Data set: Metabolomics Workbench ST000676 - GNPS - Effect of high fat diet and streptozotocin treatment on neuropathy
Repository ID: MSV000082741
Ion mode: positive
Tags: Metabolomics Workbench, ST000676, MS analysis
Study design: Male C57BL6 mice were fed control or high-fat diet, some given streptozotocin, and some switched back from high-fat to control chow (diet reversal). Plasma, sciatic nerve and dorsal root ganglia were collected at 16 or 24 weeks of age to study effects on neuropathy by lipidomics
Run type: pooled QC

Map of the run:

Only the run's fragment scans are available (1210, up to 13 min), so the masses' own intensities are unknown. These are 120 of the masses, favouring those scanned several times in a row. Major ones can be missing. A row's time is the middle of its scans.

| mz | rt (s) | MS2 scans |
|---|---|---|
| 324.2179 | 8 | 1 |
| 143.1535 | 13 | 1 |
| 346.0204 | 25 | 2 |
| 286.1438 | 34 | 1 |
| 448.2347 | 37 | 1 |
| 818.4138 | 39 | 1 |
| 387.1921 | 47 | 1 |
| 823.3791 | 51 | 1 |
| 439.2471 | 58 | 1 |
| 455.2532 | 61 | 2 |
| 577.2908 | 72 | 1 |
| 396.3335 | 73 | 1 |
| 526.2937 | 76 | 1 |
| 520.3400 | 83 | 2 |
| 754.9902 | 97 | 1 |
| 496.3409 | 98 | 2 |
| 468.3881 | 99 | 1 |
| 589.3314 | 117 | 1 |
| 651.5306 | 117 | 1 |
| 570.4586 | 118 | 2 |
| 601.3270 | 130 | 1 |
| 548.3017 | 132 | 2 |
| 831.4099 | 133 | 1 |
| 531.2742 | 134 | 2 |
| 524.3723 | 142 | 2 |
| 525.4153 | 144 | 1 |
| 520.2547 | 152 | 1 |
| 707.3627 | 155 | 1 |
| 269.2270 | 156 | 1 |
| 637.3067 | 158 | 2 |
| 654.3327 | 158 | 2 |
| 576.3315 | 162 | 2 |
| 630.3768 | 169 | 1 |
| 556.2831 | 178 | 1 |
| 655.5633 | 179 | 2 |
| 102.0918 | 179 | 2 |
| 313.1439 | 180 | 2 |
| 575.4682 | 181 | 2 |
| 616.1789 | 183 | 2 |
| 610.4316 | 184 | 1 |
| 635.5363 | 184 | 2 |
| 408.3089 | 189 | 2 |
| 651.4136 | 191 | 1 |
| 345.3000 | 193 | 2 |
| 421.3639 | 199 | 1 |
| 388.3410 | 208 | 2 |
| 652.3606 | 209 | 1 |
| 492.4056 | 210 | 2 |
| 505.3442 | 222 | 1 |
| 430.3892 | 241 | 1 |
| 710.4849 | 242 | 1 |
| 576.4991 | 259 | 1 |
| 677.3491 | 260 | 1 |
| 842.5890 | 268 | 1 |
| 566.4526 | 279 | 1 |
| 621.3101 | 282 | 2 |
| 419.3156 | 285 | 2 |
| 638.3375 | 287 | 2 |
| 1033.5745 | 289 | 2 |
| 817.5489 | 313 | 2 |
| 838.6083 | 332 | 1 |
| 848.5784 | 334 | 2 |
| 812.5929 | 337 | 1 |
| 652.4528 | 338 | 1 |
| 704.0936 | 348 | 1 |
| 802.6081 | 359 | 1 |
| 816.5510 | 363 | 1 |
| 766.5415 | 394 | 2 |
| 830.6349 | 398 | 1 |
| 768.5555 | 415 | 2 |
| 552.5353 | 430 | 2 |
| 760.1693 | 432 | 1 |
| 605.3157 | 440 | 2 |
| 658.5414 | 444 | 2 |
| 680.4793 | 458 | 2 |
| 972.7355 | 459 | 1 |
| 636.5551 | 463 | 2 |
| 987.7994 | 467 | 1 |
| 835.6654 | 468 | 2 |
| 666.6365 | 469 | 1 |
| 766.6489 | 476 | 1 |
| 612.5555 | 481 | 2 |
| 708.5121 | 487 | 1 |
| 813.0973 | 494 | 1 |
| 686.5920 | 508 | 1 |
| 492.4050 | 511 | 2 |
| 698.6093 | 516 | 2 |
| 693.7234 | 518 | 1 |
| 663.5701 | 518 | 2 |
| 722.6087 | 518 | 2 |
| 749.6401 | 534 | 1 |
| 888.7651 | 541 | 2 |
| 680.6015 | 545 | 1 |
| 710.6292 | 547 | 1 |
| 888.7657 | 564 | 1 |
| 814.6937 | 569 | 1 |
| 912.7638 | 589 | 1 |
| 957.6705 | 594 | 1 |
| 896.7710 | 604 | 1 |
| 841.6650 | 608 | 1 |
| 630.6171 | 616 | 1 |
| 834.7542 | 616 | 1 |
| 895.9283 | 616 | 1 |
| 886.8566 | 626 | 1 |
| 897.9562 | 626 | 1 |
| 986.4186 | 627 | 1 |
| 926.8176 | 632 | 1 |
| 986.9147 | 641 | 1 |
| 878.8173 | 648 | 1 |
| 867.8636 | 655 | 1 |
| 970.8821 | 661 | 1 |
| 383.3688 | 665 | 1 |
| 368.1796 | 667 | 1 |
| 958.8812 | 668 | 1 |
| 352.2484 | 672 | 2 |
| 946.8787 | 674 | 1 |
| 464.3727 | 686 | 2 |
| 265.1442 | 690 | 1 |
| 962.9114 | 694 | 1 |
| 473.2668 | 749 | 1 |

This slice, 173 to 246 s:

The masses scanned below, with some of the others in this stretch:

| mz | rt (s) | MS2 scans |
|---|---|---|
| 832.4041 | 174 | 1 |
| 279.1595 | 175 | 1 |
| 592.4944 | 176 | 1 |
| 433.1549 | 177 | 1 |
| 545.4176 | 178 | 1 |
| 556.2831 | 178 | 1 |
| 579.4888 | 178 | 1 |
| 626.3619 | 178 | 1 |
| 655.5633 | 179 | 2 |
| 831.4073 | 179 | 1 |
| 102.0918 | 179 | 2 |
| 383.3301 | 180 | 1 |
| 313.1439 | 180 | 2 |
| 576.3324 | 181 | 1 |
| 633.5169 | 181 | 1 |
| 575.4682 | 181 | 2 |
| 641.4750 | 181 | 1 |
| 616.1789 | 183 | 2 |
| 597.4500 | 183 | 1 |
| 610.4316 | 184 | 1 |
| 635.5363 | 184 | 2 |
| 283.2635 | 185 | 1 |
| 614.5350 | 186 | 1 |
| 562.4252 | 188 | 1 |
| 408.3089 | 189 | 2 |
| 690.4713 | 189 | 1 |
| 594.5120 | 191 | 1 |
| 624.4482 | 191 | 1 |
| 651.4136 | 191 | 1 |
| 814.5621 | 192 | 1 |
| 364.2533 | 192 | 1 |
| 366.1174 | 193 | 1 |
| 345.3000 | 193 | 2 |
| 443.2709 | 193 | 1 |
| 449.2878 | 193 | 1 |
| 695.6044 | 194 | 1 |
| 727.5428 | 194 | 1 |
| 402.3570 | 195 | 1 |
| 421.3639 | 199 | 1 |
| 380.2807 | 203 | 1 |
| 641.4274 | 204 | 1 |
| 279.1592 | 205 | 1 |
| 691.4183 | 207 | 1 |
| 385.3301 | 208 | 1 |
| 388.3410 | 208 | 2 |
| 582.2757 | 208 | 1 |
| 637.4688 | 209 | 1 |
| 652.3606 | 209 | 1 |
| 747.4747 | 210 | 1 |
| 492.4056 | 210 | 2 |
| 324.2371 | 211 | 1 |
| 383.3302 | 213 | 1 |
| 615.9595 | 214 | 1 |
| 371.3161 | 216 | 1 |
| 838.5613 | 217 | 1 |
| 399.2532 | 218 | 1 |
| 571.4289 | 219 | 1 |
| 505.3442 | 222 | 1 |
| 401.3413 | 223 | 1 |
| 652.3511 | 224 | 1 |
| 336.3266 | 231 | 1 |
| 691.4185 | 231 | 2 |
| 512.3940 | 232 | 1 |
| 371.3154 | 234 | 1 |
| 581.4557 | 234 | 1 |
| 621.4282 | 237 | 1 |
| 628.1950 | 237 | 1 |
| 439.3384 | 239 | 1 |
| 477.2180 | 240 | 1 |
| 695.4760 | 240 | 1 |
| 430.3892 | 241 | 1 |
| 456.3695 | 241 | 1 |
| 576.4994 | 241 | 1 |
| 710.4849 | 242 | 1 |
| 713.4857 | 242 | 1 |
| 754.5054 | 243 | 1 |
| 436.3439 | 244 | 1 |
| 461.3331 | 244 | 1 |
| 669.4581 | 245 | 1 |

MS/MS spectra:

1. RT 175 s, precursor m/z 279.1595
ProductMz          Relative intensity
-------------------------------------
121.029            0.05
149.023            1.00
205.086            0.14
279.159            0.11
Likely formula C16H22O4 ([M+H]+, ion C16H23O4+). (p = 0.90). Likely class: Benzene and substituted derivatives.
Annotated peaks: 121.029 C7H5O2+ | 149.023 C8H5O3+ | 205.086 C12H13O3+ | 279.159 C16H23O4+ precursor
Candidates for C16H22O4 [M+H]+, with the chance of each: 38% Dibutyl phthalate, CCCCOC(=O)c1ccccc1C(=O)OCCCC | 7% Diisobutyl phthalate, CC(C)COC(=O)c1ccccc1C(=O)OCC(C)C | 6% Octyl hydrogen phthalate, CCCCCCCCOC(=O)c1ccccc1C(=O)O | 4% Butyl isobutyl phthalate, CCCCOC(=O)c1ccccc1C(=O)OCC(C)C | 45% other

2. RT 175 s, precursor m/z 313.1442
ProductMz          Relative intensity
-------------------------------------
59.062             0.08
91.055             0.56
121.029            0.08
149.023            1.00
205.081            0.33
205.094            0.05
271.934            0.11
[M+H]+ of C19H20O4; probably Benzyl butyl phthalate, CCCCOC(=O)c1ccccc1C(=O)OCc1ccccc1 or a near isomer. (p = 0.71). Likely class: Benzene and substituted derivatives.
Annotated peaks: 91.055 C7H7+ | 121.029 C7H5O2+ | 149.023 C8H5O3+

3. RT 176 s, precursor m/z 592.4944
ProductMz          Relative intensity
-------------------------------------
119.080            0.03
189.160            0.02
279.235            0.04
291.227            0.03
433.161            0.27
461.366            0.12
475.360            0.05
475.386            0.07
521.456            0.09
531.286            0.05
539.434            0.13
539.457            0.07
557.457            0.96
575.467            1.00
Likely formula C36H62O5 ([M+NH4]+, ion C36H66NO5+). (p = 0.87).
Annotated peaks: 461.366 C29H49O4+ | 521.456 C33H61O4+ | 557.457 C36H61O4+ | 575.467 C36H63O5+

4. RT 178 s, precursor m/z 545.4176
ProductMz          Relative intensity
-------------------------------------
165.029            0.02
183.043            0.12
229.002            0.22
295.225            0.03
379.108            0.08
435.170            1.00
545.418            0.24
Tentative composition C32H58NaO5+. Another ion of the same compound would help confirm this. Some main peaks are unassigned, so the spectrum may be mixed.

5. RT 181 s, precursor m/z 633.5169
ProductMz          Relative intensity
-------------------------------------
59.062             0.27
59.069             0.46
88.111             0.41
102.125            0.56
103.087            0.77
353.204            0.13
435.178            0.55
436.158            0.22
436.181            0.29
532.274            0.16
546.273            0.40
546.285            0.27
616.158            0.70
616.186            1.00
Tentative composition C38H69N2O5+. Another ion of the same compound would help confirm this.

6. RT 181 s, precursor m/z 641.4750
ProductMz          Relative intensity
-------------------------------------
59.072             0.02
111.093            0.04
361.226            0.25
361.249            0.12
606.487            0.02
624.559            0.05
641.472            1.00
Tentative composition C35H65N2O8+. Another ion of the same compound would help confirm this.

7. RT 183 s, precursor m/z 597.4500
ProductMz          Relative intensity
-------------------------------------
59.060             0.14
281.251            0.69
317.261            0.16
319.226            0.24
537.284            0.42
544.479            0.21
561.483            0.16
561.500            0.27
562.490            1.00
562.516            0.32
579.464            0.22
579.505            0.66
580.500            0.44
Tentative composition C36H62NaO5+. Another ion of the same compound would help confirm this.

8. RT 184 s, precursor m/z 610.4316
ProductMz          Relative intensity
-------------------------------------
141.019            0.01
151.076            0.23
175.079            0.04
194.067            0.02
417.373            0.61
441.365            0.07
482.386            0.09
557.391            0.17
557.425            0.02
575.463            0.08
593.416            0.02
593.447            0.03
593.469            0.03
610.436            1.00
Ion formula C34H60NO8+; adduct and structure open. (p = 1.00). Likely class: Prenol lipids.
Annotated peaks: 151.076 C9H11O2+ | 417.373 C28H49O2+ | 482.386 C28H52NO5+ | 557.391 C30H55NO8+• | 610.436 C34H60NO8+ precursor

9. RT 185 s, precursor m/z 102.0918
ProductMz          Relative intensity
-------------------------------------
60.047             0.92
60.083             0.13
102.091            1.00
Tentative composition C5H12NO+.

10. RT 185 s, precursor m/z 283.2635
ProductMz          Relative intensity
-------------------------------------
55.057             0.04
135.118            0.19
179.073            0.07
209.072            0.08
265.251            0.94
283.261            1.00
Ion formula C18H35O2+; adduct and structure open. Possibly formed in the source. (p = 1.00).
Annotated peaks: 265.251 C18H33O+ | 283.261 C18H35O2+ precursor

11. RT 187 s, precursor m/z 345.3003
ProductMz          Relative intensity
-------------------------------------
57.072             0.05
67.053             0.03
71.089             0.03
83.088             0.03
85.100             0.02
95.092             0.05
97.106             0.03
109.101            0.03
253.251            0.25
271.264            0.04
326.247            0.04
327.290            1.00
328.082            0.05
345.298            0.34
Ion formula C20H41O4+; adduct and structure open. A better scan would help confirm this. (p = 0.95).
Annotated peaks: 327.290 C20H39O3+ | 345.298 C20H41O4+ precursor

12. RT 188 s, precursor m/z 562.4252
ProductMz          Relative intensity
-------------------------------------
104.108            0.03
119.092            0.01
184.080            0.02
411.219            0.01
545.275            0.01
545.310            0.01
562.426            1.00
A weak lead: LPC O-22:2, C30H60NO6P, [M+H]+.

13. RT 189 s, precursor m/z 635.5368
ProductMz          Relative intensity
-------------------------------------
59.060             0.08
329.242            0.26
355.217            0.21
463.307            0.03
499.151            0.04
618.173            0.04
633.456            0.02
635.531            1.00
Tentative composition C38H71N2O5+. Another ion of the same compound would help confirm this. (p = 0.86).
Annotated peaks: 59.060 C2H7N2+ | 329.242 C17H33N2O4+ | 635.531 C38H71N2O5+ precursor

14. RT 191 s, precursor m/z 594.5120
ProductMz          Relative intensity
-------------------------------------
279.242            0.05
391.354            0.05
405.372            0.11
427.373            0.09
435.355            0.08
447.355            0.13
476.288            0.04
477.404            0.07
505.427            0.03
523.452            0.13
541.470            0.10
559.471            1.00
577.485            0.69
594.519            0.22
Likely formula C36H64O5 ([M+NH4]+, ion C36H68NO5+). (p = 0.84).
Annotated peaks: 405.372 C27H49O2+ | 523.452 C36H59O2+ | 559.471 C36H63O4+ | 577.485 C36H65O5+

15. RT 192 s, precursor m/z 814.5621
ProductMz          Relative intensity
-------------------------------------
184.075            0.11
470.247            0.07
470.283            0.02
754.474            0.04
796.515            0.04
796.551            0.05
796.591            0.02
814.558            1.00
Likely formula C44H80NO10P ([M+H]+, ion C44H81NO10P+). (p = 0.72). Likely class: Glycerophospholipids.
Annotated peaks: 754.474 C41H71O10P+• | 796.551 C44H79NO9P+ | 814.558 C44H81NO10P+ precursor

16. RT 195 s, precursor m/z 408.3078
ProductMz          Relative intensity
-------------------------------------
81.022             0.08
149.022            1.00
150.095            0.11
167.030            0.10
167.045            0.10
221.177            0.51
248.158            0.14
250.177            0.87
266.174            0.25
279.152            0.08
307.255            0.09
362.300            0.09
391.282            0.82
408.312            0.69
Ion formula C24H42NO4+; adduct and structure open. (p = 0.99). Likely class: Benzene and substituted derivatives.
Annotated peaks: 149.022 C8H5O3+ | 221.177 C14H23NO+• | 266.174 C15H24NO3+ | 391.282 C24H39O4+ | 408.312 C24H42NO4+ precursor

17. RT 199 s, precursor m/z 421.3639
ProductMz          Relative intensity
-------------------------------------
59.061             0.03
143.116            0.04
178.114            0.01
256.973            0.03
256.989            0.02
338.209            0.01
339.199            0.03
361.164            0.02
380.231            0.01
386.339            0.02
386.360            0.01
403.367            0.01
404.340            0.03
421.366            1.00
Low-mass fragments fit 59.061 C2H7N2+.

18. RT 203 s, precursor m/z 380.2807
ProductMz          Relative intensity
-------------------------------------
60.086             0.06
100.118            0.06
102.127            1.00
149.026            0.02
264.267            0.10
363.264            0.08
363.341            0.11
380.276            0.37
Low-mass fragments fit 102.127 C6H16N+. Formula candidates: C22H38NO4+, score 0.48.

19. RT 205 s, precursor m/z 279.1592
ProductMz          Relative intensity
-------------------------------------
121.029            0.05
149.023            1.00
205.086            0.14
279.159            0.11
Ion formula C16H23O4+; adduct and structure open. (p = 1.00). Likely class: Benzene and substituted derivatives. Possibly formed in the source.
Annotated peaks: 121.029 C7H5O2+ | 149.023 C8H5O3+ | 205.086 C12H13O3+ | 279.159 C16H23O4+ precursor

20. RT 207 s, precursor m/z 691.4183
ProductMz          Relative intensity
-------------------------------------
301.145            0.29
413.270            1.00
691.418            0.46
Ion formula C40H60NaO8+; adduct and structure open. A better scan would help confirm this. (p = 0.90).
Annotated peaks: 301.145 C18H21O4+ | 413.270 C26H37O4+ | 691.418 C40H60NaO8+ precursor

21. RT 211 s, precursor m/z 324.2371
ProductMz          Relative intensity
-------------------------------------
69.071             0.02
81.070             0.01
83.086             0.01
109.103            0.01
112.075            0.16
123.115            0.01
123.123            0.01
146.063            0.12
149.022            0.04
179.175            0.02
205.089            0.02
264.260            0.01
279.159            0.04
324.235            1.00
Formula candidates: C19H34NOS+, score 0.55. The first would be C19H33NOS as [M+H]+. Under C19H34NOS+: assigned ions: 146.063 C6H12NOS+, 112.075 C6H10NO+, 83.086 C6H11+, 69.071 C5H9+.

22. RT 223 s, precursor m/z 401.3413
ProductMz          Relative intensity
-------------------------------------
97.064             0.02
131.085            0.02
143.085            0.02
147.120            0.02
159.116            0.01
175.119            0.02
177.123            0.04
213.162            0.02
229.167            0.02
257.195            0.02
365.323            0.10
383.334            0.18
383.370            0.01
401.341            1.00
Likely formula C27H44O2 ([M+H]+, ion C27H45O2+).

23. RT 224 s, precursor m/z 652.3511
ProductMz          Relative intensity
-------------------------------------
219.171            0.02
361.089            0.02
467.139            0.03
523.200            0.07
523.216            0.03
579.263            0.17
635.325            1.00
Tentative composition C34H56NO7P2+. (p = 0.57).
Annotated peaks: 523.200 C26H37O7P2+ | 579.263 C30H45O7P2+ | 635.325 C34H53O7P2+

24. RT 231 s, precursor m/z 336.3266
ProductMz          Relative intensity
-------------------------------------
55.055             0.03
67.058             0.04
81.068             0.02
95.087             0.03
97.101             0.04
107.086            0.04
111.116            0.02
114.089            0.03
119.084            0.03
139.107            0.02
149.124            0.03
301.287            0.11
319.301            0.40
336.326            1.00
Ion formula C22H42NO+; adduct and structure open. (p = 0.96).
Annotated peaks: 55.055 C4H7+ | 95.087 C7H11+ | 97.101 C7H13+ | 107.086 C8H11+ | 319.301 C22H39O+ | 336.326 C22H42NO+ precursor

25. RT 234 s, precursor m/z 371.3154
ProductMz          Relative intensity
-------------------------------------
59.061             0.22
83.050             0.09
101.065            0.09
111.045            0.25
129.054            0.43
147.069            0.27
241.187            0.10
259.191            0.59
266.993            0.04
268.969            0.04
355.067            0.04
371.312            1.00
Low-mass fragments fit 111.045 C6H7O2+, 59.061 C2H7N2+.

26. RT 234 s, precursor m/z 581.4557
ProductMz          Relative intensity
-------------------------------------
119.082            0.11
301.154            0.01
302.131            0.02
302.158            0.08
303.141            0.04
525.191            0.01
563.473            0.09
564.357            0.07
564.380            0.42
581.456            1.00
Ion formula C36H62NaO4+; adduct and structure open. Another ion of the same compound would help confirm this.

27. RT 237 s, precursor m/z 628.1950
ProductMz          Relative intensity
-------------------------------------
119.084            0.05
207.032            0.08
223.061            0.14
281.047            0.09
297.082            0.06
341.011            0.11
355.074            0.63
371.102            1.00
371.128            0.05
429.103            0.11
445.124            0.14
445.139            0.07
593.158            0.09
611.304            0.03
Reads as siloxane background ion. (p = 0.95)

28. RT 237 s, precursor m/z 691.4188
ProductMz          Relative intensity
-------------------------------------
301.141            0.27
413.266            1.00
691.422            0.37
Ion formula C40H60NaO8+; adduct and structure open. A better scan would help confirm this. (p = 0.92).
Annotated peaks: 301.141 C16H22NaO4+ | 691.422 C40H60NaO8+ precursor

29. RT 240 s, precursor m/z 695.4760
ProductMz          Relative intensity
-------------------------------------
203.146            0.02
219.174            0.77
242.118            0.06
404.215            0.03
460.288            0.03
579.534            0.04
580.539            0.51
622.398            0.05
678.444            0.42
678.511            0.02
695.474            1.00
Tentative composition C40H63N4O6+. (p = 0.67).
Annotated peaks: 219.174 C15H23O+ | 242.118 C15H16NO2+ | 678.444 C40H60N3O6+ | 695.474 C40H63N4O6+ precursor

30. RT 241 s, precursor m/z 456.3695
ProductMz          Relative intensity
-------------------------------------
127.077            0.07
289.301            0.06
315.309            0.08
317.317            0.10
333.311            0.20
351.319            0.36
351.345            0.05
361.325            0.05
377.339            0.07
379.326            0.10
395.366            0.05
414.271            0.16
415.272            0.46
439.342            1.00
Ion formula C26H50NO5+; adduct and structure open. A better scan would help confirm this.

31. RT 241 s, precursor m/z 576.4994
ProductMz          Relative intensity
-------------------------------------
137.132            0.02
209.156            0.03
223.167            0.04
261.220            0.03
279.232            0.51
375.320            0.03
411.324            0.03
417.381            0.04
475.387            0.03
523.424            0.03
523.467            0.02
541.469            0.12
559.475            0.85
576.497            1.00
Likely formula C36H62O4 ([M+NH4]+, ion C36H66NO4+). (p = 0.97). Likely class: Fatty Acyls.
Annotated peaks: 279.232 C18H31O2+ | 559.475 C36H63O4+ | 576.497 C36H66NO4+ precursor

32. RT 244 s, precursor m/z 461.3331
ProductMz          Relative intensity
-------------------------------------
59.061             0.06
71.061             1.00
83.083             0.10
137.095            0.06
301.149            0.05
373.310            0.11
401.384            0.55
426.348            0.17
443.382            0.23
Low-mass fragments fit 71.061 C3H7N2+, 59.061 C2H7N2+.

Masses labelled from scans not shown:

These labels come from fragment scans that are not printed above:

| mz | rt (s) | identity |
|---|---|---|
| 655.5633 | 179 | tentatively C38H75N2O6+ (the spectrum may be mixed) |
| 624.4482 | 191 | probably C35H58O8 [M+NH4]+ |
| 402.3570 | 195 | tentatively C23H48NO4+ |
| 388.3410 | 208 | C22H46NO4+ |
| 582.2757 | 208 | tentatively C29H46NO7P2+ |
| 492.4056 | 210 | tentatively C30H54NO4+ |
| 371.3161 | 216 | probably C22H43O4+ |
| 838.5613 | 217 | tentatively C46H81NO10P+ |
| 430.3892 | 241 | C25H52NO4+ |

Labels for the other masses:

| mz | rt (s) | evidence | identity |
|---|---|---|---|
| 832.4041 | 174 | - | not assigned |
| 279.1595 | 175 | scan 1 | probably C16H22O4 [M+H]+ |
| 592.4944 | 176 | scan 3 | probably C36H62O5 [M+NH4]+ |
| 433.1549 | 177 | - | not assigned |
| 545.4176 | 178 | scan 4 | tentatively C32H58NaO5+ (the spectrum may be mixed) |
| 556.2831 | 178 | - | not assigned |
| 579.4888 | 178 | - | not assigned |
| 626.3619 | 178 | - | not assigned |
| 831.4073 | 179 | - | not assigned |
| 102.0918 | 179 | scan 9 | tentatively C5H12NO+ |
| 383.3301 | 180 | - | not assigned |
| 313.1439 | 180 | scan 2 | likely Benzyl butyl phthalate or an isomer, C19H20O4 [M+H]+, usually a lab contaminant |
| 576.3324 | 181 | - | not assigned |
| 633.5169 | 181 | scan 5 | tentatively C38H69N2O5+ |
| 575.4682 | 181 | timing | probably [M+H]+ of the molecule that gives 592.4944 (C36H62O5) |
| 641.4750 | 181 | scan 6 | tentatively C35H65N2O8+ |
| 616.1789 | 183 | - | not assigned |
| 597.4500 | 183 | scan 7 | tentatively C36H62NaO5+ |
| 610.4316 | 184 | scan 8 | C34H60NO8+ |
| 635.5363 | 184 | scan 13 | tentatively C38H71N2O5+ |
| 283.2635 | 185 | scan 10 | C18H35O2+ |
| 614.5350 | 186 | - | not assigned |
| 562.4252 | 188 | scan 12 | tentatively LPC O-22:2, C30H60NO6P [M+H]+ |
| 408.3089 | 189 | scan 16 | C24H42NO4+ |
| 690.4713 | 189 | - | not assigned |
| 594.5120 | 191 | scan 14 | probably C36H64O5 [M+NH4]+ |
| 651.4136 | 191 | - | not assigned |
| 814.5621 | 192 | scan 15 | probably C44H80NO10P [M+H]+ |
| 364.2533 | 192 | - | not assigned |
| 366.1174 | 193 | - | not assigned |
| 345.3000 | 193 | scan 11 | probably C20H41O4+ |
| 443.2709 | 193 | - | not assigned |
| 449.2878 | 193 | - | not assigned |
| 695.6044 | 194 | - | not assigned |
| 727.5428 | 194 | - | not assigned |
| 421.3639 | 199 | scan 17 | not assigned |
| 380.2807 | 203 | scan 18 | not assigned |
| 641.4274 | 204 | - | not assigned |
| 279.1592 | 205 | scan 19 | C16H23O4+ |
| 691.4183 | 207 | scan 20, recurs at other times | probably C40H60NaO8+ (perhaps background, or a peak's tail) |
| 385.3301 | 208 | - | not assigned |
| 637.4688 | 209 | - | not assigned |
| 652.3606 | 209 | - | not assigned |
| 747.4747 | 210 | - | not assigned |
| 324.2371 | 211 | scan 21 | not assigned |
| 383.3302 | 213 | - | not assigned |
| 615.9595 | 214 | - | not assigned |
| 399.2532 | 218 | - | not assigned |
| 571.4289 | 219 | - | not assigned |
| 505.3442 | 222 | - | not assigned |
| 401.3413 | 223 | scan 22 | probably C27H44O2 [M+H]+ |
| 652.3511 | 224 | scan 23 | tentatively C34H56NO7P2+ |
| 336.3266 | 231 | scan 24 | C22H42NO+ |
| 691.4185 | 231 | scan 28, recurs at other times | probably C40H60NaO8+ (perhaps background, or a peak's tail) |
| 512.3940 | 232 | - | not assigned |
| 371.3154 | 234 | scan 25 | not assigned |
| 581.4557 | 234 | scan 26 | probably C36H62NaO4+ |
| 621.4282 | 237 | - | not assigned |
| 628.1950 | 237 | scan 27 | probably a siloxane background ion |
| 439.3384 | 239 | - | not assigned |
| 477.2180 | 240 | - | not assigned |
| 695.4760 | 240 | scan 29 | tentatively C40H63N4O6+ |
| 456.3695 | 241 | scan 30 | probably C26H50NO5+ |
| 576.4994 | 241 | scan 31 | probably C36H62O4 [M+NH4]+ |
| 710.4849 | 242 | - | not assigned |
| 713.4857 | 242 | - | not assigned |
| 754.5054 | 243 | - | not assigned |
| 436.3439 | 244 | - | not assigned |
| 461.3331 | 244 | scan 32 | not assigned |
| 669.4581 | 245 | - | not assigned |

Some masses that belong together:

- At 176 s, 2 masses probably come from one molecule, C36H62O5: 592.4944 [M+NH4]+ and 575.4682 [M+H]+.